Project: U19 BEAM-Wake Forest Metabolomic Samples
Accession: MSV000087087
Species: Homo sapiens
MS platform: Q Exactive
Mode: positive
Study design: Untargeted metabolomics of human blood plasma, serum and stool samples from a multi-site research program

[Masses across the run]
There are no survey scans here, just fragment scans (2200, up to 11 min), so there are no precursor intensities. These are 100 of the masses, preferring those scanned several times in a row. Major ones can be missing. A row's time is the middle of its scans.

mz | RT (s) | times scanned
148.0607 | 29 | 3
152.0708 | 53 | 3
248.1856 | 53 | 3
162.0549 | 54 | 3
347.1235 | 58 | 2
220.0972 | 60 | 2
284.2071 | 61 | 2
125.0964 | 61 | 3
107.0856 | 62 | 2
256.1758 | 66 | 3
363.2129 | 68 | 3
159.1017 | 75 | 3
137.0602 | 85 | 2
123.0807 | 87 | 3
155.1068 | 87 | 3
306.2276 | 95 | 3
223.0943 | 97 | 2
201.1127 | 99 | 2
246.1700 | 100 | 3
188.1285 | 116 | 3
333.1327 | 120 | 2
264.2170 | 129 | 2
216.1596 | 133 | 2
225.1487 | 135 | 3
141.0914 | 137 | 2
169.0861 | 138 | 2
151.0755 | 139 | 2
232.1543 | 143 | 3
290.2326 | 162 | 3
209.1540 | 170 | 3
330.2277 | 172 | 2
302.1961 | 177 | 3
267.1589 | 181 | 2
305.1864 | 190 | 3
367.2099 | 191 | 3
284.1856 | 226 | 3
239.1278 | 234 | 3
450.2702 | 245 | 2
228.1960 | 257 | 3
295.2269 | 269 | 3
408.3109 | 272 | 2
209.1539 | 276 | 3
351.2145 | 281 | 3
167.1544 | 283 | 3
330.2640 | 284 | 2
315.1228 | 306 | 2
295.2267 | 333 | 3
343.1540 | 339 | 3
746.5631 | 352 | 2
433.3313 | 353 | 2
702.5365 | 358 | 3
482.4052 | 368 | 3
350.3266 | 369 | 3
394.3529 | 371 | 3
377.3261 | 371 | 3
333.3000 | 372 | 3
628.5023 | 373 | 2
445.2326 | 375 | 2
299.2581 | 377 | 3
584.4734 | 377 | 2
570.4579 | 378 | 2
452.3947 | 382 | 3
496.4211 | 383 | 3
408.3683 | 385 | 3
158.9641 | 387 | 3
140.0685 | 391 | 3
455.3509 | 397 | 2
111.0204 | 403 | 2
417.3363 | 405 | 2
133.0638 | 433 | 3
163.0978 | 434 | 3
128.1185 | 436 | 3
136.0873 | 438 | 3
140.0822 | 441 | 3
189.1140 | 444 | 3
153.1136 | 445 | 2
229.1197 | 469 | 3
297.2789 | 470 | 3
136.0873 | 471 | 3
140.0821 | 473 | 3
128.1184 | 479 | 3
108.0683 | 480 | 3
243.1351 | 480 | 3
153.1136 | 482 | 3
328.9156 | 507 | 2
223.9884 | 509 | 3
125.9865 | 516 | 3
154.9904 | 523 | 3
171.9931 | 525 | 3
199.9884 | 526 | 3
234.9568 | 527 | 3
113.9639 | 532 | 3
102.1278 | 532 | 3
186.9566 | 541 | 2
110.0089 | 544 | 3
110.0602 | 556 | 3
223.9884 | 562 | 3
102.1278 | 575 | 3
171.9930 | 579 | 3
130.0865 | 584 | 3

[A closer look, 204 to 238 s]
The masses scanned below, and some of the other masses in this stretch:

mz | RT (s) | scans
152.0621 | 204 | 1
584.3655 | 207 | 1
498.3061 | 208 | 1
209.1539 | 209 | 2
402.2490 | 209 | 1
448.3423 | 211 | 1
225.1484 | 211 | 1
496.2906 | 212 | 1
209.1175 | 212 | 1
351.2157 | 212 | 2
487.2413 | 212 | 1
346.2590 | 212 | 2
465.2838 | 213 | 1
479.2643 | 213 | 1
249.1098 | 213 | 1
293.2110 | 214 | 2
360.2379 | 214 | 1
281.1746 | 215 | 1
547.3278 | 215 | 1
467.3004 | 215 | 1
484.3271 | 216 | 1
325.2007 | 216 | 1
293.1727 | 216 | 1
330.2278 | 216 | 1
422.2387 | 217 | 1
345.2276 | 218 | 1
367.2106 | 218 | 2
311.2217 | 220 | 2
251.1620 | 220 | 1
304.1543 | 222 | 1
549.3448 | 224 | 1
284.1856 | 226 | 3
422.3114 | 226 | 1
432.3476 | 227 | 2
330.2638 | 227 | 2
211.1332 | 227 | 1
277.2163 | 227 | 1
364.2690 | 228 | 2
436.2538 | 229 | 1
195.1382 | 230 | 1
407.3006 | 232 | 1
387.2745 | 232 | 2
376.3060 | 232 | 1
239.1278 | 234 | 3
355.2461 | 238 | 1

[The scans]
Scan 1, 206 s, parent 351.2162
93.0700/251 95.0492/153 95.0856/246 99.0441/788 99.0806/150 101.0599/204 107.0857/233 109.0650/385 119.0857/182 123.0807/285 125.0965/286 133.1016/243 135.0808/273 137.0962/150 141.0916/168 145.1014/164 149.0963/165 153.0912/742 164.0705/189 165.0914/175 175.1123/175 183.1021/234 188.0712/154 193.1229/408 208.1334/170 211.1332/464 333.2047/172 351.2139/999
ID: Candidate ion formulas, none certain: C20H31O5+, score 0.88. Assuming C20H31O5+: peaks explained: 211.1332 C12H19O3+, 193.1229 C12H17O2+, 183.1021 C10H15O3+, 175.1123 C12H15O+, 165.0914 C10H13O2+, 153.0912 C9H13O2+, 149.0963 C10H13O+, 145.1014 C11H13+, 141.0916 C8H13O2+, 137.0962 C9H13O+, 135.0808 C9H11O+, 133.1016 C10H13+, 125.0965 C8H13O+, 123.0807 C8H11O+, 119.0857 C9H11+, 109.0650 C7H9O+, 107.0857 C8H11+, 101.0599 C5H9O2+, 99.0806 C6H11O+, 99.0441 C5H7O2+, 95.0856 C7H11+, 95.0492 C6H7O+, 93.0700 C7H9+.

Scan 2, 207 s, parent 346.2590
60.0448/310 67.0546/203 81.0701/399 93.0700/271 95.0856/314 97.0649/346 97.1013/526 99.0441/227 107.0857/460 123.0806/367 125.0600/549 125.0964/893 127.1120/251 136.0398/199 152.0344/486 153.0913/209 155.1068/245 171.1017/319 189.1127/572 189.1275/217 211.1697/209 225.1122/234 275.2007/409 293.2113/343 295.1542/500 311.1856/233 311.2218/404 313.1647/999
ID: Ion formula probably C18H36NO5+. Confidence 0.78.
Annotated peaks:
  67.0546: C5H7+
  81.0701: C6H9+
  93.0700: C7H9+
  95.0856: C7H11+
  97.0649: C6H9O+
  97.1013: C7H13+
  99.0441: C5H7O2+
  107.0857: C8H11+
  123.0806: C8H11O+
  125.0600: C7H9O2+
  125.0964: C8H13O+
  127.1120: C8H15O+
  153.0913: C9H13O2+
  155.1068: C9H15O2+
  171.1017: C9H15O3+
  189.1127: C9H17O4+
  189.1275: C13H17O+
  211.1697: C13H23O2+
  275.2007: C18H27O2+
  293.2113: C18H29O3+ (loss of 2 H2O + NH3)
  311.2218: C18H31O4+ (loss of H2O + NH3)

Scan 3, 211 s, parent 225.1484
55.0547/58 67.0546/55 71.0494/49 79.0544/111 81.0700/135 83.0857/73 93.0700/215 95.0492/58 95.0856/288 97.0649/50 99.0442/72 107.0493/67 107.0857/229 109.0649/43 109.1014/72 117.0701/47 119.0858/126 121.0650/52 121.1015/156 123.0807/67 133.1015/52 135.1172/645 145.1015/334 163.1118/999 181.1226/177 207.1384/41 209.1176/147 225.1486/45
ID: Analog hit: Dihydroactinidiolide | CC1(C)CCCC2(C)OC(=O)C=C12 | [M+H]+ | delta +44.0262 | +C2H4O. So [M+H]+ of C13H20O3. The formula is firmer than the structure.
Annotated peaks:
  55.0547: C4H7+
  67.0546: C5H7+
  79.0544: C6H7+
  81.0700: C6H9+
  93.0700: C7H9+
  95.0492: C6H7O+
  95.0856: C7H11+
  97.0649: C6H9O+
  99.0442: C5H7O2+
  107.0493: C7H7O+
  107.0857: C8H11+
  109.0649: C7H9O+
  109.1014: C8H13+
  117.0701: C9H9+
  119.0858: C9H11+
  121.0650: C8H9O+
  121.1015: C9H13+
  123.0807: C8H11O+
  135.1172: C10H15+ (loss of C3H6O3)
  145.1015: C11H13+
  163.1118: C11H15O+ (loss of C2H6O2)
  181.1226: C11H17O2+ (loss of C2H4O)
  207.1384: C13H19O2+ (loss of H2O)
  225.1486: C13H21O3+ (precursor)

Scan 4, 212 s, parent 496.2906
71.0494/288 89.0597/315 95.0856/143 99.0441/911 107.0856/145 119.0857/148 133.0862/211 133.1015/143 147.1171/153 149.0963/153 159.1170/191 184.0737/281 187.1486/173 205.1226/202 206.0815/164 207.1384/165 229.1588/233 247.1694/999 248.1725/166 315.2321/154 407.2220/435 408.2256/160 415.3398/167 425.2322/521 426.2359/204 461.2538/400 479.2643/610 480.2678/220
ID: Composition C26H42NO8+; not identified further. Confidence 0.94.
Annotated peaks:
  71.0494: C4H7O+
  89.0597: C4H9O2+
  95.0856: C7H11+
  99.0441: C5H7O2+
  107.0856: C8H11+
  119.0857: C9H11+
  133.0862: C6H13O3+
  133.1015: C10H13+
  147.1171: C11H15+
  149.0963: C10H13O+
  159.1170: C12H15+
  187.1486: C14H19+
  205.1226: C13H17O2+
  206.0815: C11H12NO3+
  207.1384: C13H19O2+
  229.1588: C16H21O+
  247.1694: C16H23O2+
  315.2321: C21H31O2+
  407.2220: C26H31O4+
  425.2322: C26H33O5+
  461.2538: C26H37O7+ (loss of H2O + NH3)
  479.2643: C26H39O8+ (loss of NH3)

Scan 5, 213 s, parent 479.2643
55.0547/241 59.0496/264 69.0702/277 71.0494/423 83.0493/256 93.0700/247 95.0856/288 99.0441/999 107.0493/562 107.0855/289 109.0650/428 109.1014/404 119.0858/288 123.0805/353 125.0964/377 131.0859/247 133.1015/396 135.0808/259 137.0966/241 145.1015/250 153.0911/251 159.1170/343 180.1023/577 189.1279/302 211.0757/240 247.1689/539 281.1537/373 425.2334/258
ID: Ion formula probably C26H39O8+. Confidence 0.82.
Annotated peaks:
  55.0547: C4H7+
  59.0496: C3H7O+
  69.0702: C5H9+
  71.0494: C4H7O+
  83.0493: C5H7O+
  93.0700: C7H9+
  95.0856: C7H11+
  99.0441: C5H7O2+
  107.0493: C7H7O+
  107.0855: C8H11+
  109.0650: C7H9O+
  109.1014: C8H13+
  119.0858: C9H11+
  123.0805: C8H11O+
  125.0964: C8H13O+
  131.0859: C10H11+
  133.1015: C10H13+
  135.0808: C9H11O+
  137.0966: C9H13O+
  145.1015: C11H13+
  153.0911: C9H13O2+
  159.1170: C12H15+
  189.1279: C13H17O+
  211.0757: C14H11O2+
  247.1689: C16H23O2+
  425.2334: C26H33O5+ (loss of 3 H2O)

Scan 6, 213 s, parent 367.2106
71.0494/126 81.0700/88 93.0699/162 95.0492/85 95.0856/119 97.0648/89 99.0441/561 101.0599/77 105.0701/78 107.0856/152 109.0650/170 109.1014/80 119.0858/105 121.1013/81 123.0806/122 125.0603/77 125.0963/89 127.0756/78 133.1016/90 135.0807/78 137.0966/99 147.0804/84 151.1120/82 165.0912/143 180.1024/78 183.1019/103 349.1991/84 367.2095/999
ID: Candidate ion formulas, none certain: C20H31O6+, score 0.84. Assuming C20H31O6+: peaks explained: 183.1019 C10H15O3+, 165.0912 C10H13O2+, 151.1120 C10H15O+, 147.0804 C10H11O+, 137.0966 C9H13O+, 135.0807 C9H11O+, 133.1016 C10H13+, 127.0756 C7H11O2+, 125.0963 C8H13O+, 125.0603 C7H9O2+, 123.0806 C8H11O+, 121.1013 C9H13+, 119.0858 C9H11+, 109.1014 C8H13+, 109.0650 C7H9O+, 107.0856 C8H11+, 105.0701 C8H9+, 101.0599 C5H9O2+, 99.0441 C5H7O2+, 97.0648 C6H9O+, 95.0856 C7H11+, 95.0492 C6H7O+, 93.0699 C7H9+, 81.0700 C6H9+, 71.0494 C4H7O+.

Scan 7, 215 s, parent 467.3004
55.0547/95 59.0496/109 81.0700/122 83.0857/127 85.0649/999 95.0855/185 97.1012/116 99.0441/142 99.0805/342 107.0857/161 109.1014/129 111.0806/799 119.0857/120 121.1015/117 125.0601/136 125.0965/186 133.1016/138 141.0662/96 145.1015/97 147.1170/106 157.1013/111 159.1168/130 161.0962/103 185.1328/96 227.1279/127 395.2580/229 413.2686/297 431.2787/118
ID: C26H43O7+; most likely C26H42O7 as [M+H]+. No structure assigned. Confidence 0.75.
Annotated peaks:
  55.0547: C4H7+
  59.0496: C3H7O+
  81.0700: C6H9+
  83.0857: C6H11+
  85.0649: C5H9O+
  95.0855: C7H11+
  97.1012: C7H13+
  99.0441: C5H7O2+
  99.0805: C6H11O+
  107.0857: C8H11+
  109.1014: C8H13+
  111.0806: C7H11O+
  119.0857: C9H11+
  121.1015: C9H13+
  125.0601: C7H9O2+
  125.0965: C8H13O+
  133.1016: C10H13+
  145.1015: C11H13+
  147.1170: C11H15+
  157.1013: C12H13+
  159.1168: C12H15+
  161.0962: C11H13O+
  185.1328: C14H17+
  227.1279: C12H19O4+
  395.2580: C26H35O3+
  413.2686: C26H37O4+ (loss of 3 H2O)
  431.2787: C26H39O5+ (loss of 2 H2O)

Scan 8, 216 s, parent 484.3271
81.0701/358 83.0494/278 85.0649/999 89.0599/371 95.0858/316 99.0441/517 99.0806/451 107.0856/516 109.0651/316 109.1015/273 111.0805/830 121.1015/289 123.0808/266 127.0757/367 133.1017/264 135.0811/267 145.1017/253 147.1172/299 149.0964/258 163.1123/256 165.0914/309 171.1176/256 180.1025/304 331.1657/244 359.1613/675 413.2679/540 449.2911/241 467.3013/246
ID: Comes out with scan 7, and together they fit one molecule, C26H42O7, as [M+H]+ there and [M+NH4]+ here. The ion is then C26H46NO7+.
Annotated peaks:
  81.0701: C6H9+
  83.0494: C5H7O+
  85.0649: C5H9O+
  95.0858: C7H11+
  99.0441: C5H7O2+
  99.0806: C6H11O+
  107.0856: C8H11+
  109.0651: C7H9O+
  109.1015: C8H13+
  111.0805: C7H11O+
  121.1015: C9H13+
  123.0808: C8H11O+
  127.0757: C7H11O2+
  133.1017: C10H13+
  135.0811: C9H11O+
  145.1017: C11H13+
  147.1172: C11H15+
  149.0964: C10H13O+
  163.1123: C11H15O+
  165.0914: C10H13O2+
  171.1176: C13H15+
  180.1025: C10H14NO2+
  449.2911: C26H41O6+ (loss of H2O + NH3)
  467.3013: C26H43O7+ (loss of NH3)

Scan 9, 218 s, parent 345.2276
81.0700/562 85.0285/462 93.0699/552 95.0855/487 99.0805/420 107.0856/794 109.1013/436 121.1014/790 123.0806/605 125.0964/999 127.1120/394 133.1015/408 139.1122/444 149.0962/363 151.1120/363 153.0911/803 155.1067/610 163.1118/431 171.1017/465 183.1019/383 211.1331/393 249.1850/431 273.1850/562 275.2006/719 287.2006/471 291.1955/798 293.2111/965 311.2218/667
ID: Composition C18H33O6+; not identified further. Confidence 0.99.
Annotated peaks:
  81.0700: C6H9+
  85.0285: C4H5O2+
  93.0699: C7H9+
  95.0855: C7H11+
  99.0805: C6H11O+
  107.0856: C8H11+
  109.1013: C8H13+
  121.1014: C9H13+
  123.0806: C8H11O+
  125.0964: C8H13O+
  127.1120: C8H15O+
  133.1015: C10H13+
  139.1122: C9H15O+
  149.0962: C10H13O+
  151.1120: C10H15O+
  153.0911: C9H13O2+
  155.1067: C9H15O2+
  163.1118: C11H15O+
  171.1017: C9H15O3+
  183.1019: C10H15O3+
  211.1331: C12H19O3+
  249.1850: C16H25O2+
  273.1850: C18H25O2+
  291.1955: C18H27O3+ (loss of 3 H2O)

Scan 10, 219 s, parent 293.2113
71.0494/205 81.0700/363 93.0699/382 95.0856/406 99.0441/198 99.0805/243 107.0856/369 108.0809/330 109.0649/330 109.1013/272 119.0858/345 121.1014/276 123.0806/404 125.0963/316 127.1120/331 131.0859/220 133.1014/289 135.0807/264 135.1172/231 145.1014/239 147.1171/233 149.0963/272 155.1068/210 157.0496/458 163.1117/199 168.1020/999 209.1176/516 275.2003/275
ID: C18H29O3+; most likely C18H28O3 as [M+H]+. No structure assigned. Confidence 0.75.
Annotated peaks:
  71.0494: C4H7O+
  81.0700: C6H9+
  93.0699: C7H9+
  95.0856: C7H11+
  99.0441: C5H7O2+
  99.0805: C6H11O+
  107.0856: C8H11+
  109.0649: C7H9O+
  109.1013: C8H13+
  119.0858: C9H11+
  121.1014: C9H13+
  123.0806: C8H11O+
  125.0963: C8H13O+
  127.1120: C8H15O+
  131.0859: C10H11+
  133.1014: C10H13+
  135.0807: C9H11O+
  135.1172: C10H15+
  145.1014: C11H13+
  147.1171: C11H15+
  149.0963: C10H13O+
  155.1068: C9H15O2+
  163.1117: C11H15O+
  209.1176: C12H17O3+ (loss of C6H12)
  275.2003: C18H27O2+ (loss of H2O)

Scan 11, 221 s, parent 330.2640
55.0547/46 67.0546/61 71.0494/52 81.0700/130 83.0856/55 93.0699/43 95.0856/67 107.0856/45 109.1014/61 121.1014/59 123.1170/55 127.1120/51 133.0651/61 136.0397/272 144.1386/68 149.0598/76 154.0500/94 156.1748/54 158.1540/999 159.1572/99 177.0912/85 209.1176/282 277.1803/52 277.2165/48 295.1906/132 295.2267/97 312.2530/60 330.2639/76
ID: Composition C18H36NO4+; not identified further. Confidence 0.99.
Annotated peaks:
  55.0547: C4H7+
  67.0546: C5H7+
  71.0494: C4H7O+
  81.0700: C6H9+
  83.0856: C6H11+
  93.0699: C7H9+
  95.0856: C7H11+
  107.0856: C8H11+
  109.1014: C8H13+
  121.1014: C9H13+
  123.1170: C9H15+
  127.1120: C8H15O+
  133.0651: C9H9O+
  144.1386: C8H18NO+
  149.0598: C9H9O2+
  156.1748: C10H22N+
  158.1540: C9H20NO+
  177.0912: C11H13O2+
  277.2165: C18H29O2+ (loss of 2 H2O + NH3)
  295.2267: C18H31O3+ (loss of H2O + NH3)
  312.2530: C18H34NO3+ (loss of H2O)
  330.2639: C18H36NO4+ (precursor)

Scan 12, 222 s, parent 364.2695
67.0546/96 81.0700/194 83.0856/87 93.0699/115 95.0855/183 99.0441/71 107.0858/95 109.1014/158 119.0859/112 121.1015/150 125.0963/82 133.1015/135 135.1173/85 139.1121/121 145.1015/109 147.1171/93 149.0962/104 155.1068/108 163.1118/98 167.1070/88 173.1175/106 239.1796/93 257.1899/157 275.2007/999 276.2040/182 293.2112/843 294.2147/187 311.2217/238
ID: C18H38NO6+; most likely C18H34O6 as [M+NH4]+. No structure assigned. Confidence 0.96. Likely class: Fatty Acyls.
Annotated peaks:
  67.0546: C5H7+
  81.0700: C6H9+
  83.0856: C6H11+
  93.0699: C7H9+
  95.0855: C7H11+
  99.0441: C5H7O2+
  107.0858: C8H11+
  109.1014: C8H13+
  119.0859: C9H11+
  121.1015: C9H13+
  125.0963: C8H13O+
  133.1015: C10H13+
  135.1173: C10H15+
  139.1121: C9H15O+
  145.1015: C11H13+
  147.1171: C11H15+
  149.0962: C10H13O+
  155.1068: C9H15O2+
  163.1118: C11H15O+
  167.1070: C10H15O2+
  173.1175: C9H17O3+
  275.2007: C18H27O2+
  293.2112: C18H29O3+
  311.2217: C18H31O4+ (loss of 2 H2O + NH3)
Chance of each structure for C18H34O6 [M+NH4]+:
  Phloionic acid, O=C(O)CCCCCCCC(O)C(O)CCCCCCCC(=O)O (46%)
  other (54%)

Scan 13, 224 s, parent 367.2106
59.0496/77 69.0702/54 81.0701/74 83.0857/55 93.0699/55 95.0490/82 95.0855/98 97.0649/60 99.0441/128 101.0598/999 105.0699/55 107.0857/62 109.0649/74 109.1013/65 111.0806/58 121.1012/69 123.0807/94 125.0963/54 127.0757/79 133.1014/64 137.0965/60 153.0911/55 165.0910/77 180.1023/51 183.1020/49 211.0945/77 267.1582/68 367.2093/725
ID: Candidate ion formulas, none certain: C20H31O6+, score 0.60. Assuming C20H31O6+: assigned product ions: 183.1020 C10H15O3+, 165.0910 C10H13O2+, 153.0911 C9H13O2+, 137.0965 C9H13O+, 133.1014 C10H13+, 127.0757 C7H11O2+, 125.0963 C8H13O+, 123.0807 C8H11O+, 121.1012 C9H13+, 111.0806 C7H11O+, 109.1013 C8H13+, 109.0649 C7H9O+, 107.0857 C8H11+, 105.0699 C8H9+, 101.0598 C5H9O2+, 99.0441 C5H7O2+, 97.0649 C6H9O+, 95.0855 C7H11+, 95.0490 C6H7O+, 93.0699 C7H9+, 83.0857 C6H11+, 81.0701 C6H9+, 69.0702 C5H9+, 59.0496 C3H7O+.

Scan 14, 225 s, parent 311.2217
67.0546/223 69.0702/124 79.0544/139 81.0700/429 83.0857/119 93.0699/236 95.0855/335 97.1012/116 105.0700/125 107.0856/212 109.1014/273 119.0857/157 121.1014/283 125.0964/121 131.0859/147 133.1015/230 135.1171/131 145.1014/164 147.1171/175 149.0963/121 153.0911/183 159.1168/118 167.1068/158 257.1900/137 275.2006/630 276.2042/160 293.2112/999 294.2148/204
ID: Composition C18H31O4+; not identified further. Confidence 1.00.
Annotated peaks:
  67.0546: C5H7+
  69.0702: C5H9+
  79.0544: C6H7+
  81.0700: C6H9+
  83.0857: C6H11+
  93.0699: C7H9+
  95.0855: C7H11+
  97.1012: C7H13+
  105.0700: C8H9+
  107.0856: C8H11+
  109.1014: C8H13+
  119.0857: C9H11+
  121.1014: C9H13+
  125.0964: C8H13O+
  131.0859: C10H11+
  133.1015: C10H13+
  135.1171: C10H15+
  145.1014: C11H13+
  147.1171: C11H15+
  149.0963: C10H13O+
  153.0911: C9H13O2+
  159.1168: C12H15+
  167.1068: C10H15O2+
  257.1900: C18H25O+ (loss of 3 H2O)
  275.2006: C18H27O2+ (loss of 2 H2O)
  293.2112: C18H29O3+ (loss of H2O)

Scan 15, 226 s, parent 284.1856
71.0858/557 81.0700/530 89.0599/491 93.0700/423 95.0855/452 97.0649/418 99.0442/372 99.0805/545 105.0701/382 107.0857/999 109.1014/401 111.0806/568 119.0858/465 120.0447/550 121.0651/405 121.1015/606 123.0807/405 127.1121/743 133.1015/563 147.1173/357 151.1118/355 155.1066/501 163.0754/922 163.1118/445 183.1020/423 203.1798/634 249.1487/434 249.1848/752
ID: Composition C15H26NO4+; not identified further. Confidence 0.97.
Annotated peaks:
  71.0858: C5H11+
  81.0700: C6H9+
  93.0700: C7H9+
  95.0855: C7H11+
  97.0649: C6H9O+
  99.0442: C5H7O2+
  99.0805: C6H11O+
  105.0701: C8H9+
  107.0857: C8H11+
  109.1014: C8H13+
  111.0806: C7H11O+
  119.0858: C9H11+
  121.0651: C8H9O+
  121.1015: C9H13+
  123.0807: C8H11O+
  127.1121: C8H15O+
  133.1015: C10H13+
  147.1173: C11H15+
  151.1118: C10H15O+
  155.1066: C9H15O2+
  163.1118: C11H15O+
  183.1020: C10H15O3+
  249.1487: C15H21O3+ (loss of H2O + NH3)

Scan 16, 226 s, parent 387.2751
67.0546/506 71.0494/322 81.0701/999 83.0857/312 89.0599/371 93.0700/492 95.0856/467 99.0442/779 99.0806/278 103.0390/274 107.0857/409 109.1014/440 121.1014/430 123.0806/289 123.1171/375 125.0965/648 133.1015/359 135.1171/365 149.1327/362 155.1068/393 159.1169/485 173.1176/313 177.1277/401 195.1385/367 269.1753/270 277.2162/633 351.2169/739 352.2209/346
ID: Ion formula probably C21H39O6+. This scan alone may not settle the call. Confidence 0.75.
Annotated peaks:
  67.0546: C5H7+
  71.0494: C4H7O+
  81.0701: C6H9+
  83.0857: C6H11+
  93.0700: C7H9+
  95.0856: C7H11+
  99.0442: C5H7O2+
  99.0806: C6H11O+
  103.0390: C4H7O3+
  107.0857: C8H11+
  109.1014: C8H13+
  121.1014: C9H13+
  123.0806: C8H11O+
  123.1171: C9H15+
  125.0965: C8H13O+
  133.1015: C10H13+
  135.1171: C10H15+
  149.1327: C11H17+
  155.1068: C9H15O2+
  159.1169: C12H15+
  173.1176: C9H17O3+
  177.1277: C12H17O+
  195.1385: C12H19O2+
  269.1753: C15H25O4+
  277.2162: C18H29O2+

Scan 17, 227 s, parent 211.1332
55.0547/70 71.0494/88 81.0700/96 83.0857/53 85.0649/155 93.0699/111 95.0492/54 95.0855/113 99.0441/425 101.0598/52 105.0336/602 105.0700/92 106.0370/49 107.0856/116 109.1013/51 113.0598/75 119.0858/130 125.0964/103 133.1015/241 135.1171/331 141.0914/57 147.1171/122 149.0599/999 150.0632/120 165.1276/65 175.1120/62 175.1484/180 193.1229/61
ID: Composition C12H19O3+; not identified further. Confidence 1.00.
Annotated peaks:
  55.0547: C4H7+
  71.0494: C4H7O+
  81.0700: C6H9+
  83.0857: C6H11+
  85.0649: C5H9O+
  93.0699: C7H9+
  95.0492: C6H7O+
  95.0855: C7H11+
  99.0441: C5H7O2+
  101.0598: C5H9O2+
  105.0336: C7H5O+
  105.0700: C8H9+
  107.0856: C8H11+
  109.1013: C8H13+
  113.0598: C6H9O2+ (loss of C6H10O)
  119.0858: C9H11+ (loss of C3H8O3)
  125.0964: C8H13O+ (loss of C4H6O2)
  133.1015: C10H13+ (loss of C2H6O3)
  135.1171: C10H15+ (loss of C2H4O3)
  141.0914: C8H13O2+ (loss of C4H6O)
  147.1171: C11H15+ (loss of CH2O2 + H2O)
  149.0599: C9H9O2+
  165.1276: C11H17O+ (loss of CH2O2)
  175.1120: C12H15O+ (loss of 2 H2O)
  193.1229: C12H17O2+ (loss of H2O)

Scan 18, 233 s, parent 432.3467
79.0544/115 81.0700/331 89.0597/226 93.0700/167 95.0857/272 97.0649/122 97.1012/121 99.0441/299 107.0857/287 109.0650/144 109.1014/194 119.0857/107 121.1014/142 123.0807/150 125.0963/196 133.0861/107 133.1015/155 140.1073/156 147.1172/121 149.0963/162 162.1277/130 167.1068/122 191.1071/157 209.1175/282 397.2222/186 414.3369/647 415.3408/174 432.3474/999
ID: Ion formula probably C27H46NO3+. This scan alone may not settle the call. Confidence 0.79.
Annotated peaks:
  79.0544: C6H7+
  81.0700: C6H9+
  93.0700: C7H9+
  95.0857: C7H11+
  97.0649: C6H9O+
  97.1012: C7H13+
  99.0441: C5H7O2+
  107.0857: C8H11+
  109.0650: C7H9O+
  109.1014: C8H13+
  119.0857: C9H11+
  121.1014: C9H13+
  123.0807: C8H11O+
  125.0963: C8H13O+
  133.1015: C10H13+
  140.1073: C8H14NO+
  147.1172: C11H15+
  149.0963: C10H13O+
  162.1277: C11H16N+
  167.1068: C10H15O2+
  191.1071: C12H15O2+
  209.1175: C12H17O3+
  414.3369: C27H44NO2+ (loss of H2O)
  432.3474: C27H46NO3+ (precursor)
Chance of each structure for C27H45NO3 [M+H]+:
  CC1CNC2C(C)C3C(CC4C5CCC6CC(O)CCC6(C)C5CCC43C)OC2(O)C1 (6%)
  CC1CNC2(CC1O)OC1CC3C4CCC5CC(O)CCC5(C)C4CCC3(C)C1C2C (4%)
  other (90%)

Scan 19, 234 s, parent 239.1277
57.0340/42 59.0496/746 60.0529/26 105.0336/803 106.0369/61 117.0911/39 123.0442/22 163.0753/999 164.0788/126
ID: C13H19O4+; most likely C13H18O4 as [M+H]+. No structure assigned. Confidence 0.99.
Annotated peaks:
  57.0340: C3H5O+
  59.0496: C3H7O+
  105.0336: C7H5O+
  163.0753: C10H11O2+ (loss of C3H8O2)
Chance of each structure for C13H18O4 [M+H]+:
  1-(1-hydroxypropan-2-yloxy)propan-2-yl benzoate, CC(CO)OCC(C)OC(=O)c1ccccc1 (5%)
  3-(3-hydroxypropoxy)propyl benzoate, O=C(OCCCOCCCO)c1ccccc1 (4%)
  1-(2-hydroxypropoxy)propan-2-yl benzoate, CC(O)COCC(C)OC(=O)c1ccccc1 (3%)
  other (88%)

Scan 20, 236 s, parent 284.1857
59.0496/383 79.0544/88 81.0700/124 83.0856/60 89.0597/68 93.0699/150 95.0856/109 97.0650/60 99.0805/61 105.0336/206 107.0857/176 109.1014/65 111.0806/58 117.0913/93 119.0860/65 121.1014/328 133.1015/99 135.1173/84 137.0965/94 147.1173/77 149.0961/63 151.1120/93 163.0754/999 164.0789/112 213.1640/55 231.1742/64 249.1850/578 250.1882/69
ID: C15H26NO4+; most likely C15H22O4 as [M+NH4]+. No structure assigned. Much of the strong signal is not assigned to this ion.

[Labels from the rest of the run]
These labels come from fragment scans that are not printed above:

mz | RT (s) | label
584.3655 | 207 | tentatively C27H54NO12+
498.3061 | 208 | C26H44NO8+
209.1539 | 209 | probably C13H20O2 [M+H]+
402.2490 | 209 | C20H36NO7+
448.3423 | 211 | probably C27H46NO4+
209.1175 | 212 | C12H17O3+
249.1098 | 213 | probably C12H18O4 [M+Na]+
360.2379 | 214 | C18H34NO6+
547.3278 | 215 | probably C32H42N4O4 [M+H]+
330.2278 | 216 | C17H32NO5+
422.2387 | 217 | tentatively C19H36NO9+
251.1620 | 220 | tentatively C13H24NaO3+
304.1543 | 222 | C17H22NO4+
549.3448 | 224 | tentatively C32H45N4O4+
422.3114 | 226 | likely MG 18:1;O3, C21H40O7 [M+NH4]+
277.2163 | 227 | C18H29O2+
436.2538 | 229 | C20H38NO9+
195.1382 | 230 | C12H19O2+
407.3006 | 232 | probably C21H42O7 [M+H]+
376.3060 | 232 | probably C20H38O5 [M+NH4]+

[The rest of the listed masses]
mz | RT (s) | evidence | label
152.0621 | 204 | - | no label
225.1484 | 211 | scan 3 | probably C13H20O3 [M+H]+
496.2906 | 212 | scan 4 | C26H42NO8+
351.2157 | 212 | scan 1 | no label
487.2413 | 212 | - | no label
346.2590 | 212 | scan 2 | tentatively C18H36NO5+
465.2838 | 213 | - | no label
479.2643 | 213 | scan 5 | tentatively C26H39O8+
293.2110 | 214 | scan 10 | probably C18H28O3 [M+H]+
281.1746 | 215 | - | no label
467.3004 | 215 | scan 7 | probably C26H42O7 [M+H]+
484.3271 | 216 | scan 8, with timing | probably [M+NH4]+ of the molecule that gives 467.3004 (C26H42O7)
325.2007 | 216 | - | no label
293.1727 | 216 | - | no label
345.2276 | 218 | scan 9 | C18H33O6+
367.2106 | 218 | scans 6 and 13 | no label
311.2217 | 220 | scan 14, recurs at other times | C18H31O4+ (perhaps background, or a peak's tail)
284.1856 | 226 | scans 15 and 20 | probably C15H22O4 [M+NH4]+ (the spectrum may be mixed)
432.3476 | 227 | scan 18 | tentatively C27H46NO3+
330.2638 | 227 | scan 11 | C18H36NO4+
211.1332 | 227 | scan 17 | C12H19O3+
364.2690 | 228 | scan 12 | probably C18H34O6 [M+NH4]+
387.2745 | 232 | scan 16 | tentatively C21H39O6+
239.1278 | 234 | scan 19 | probably C13H18O4 [M+H]+
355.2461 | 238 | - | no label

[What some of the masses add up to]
- At 215 s, 2 masses probably come from one molecule, C26H42O7: 467.3004 [M+H]+ and 484.3271 [M+NH4]+.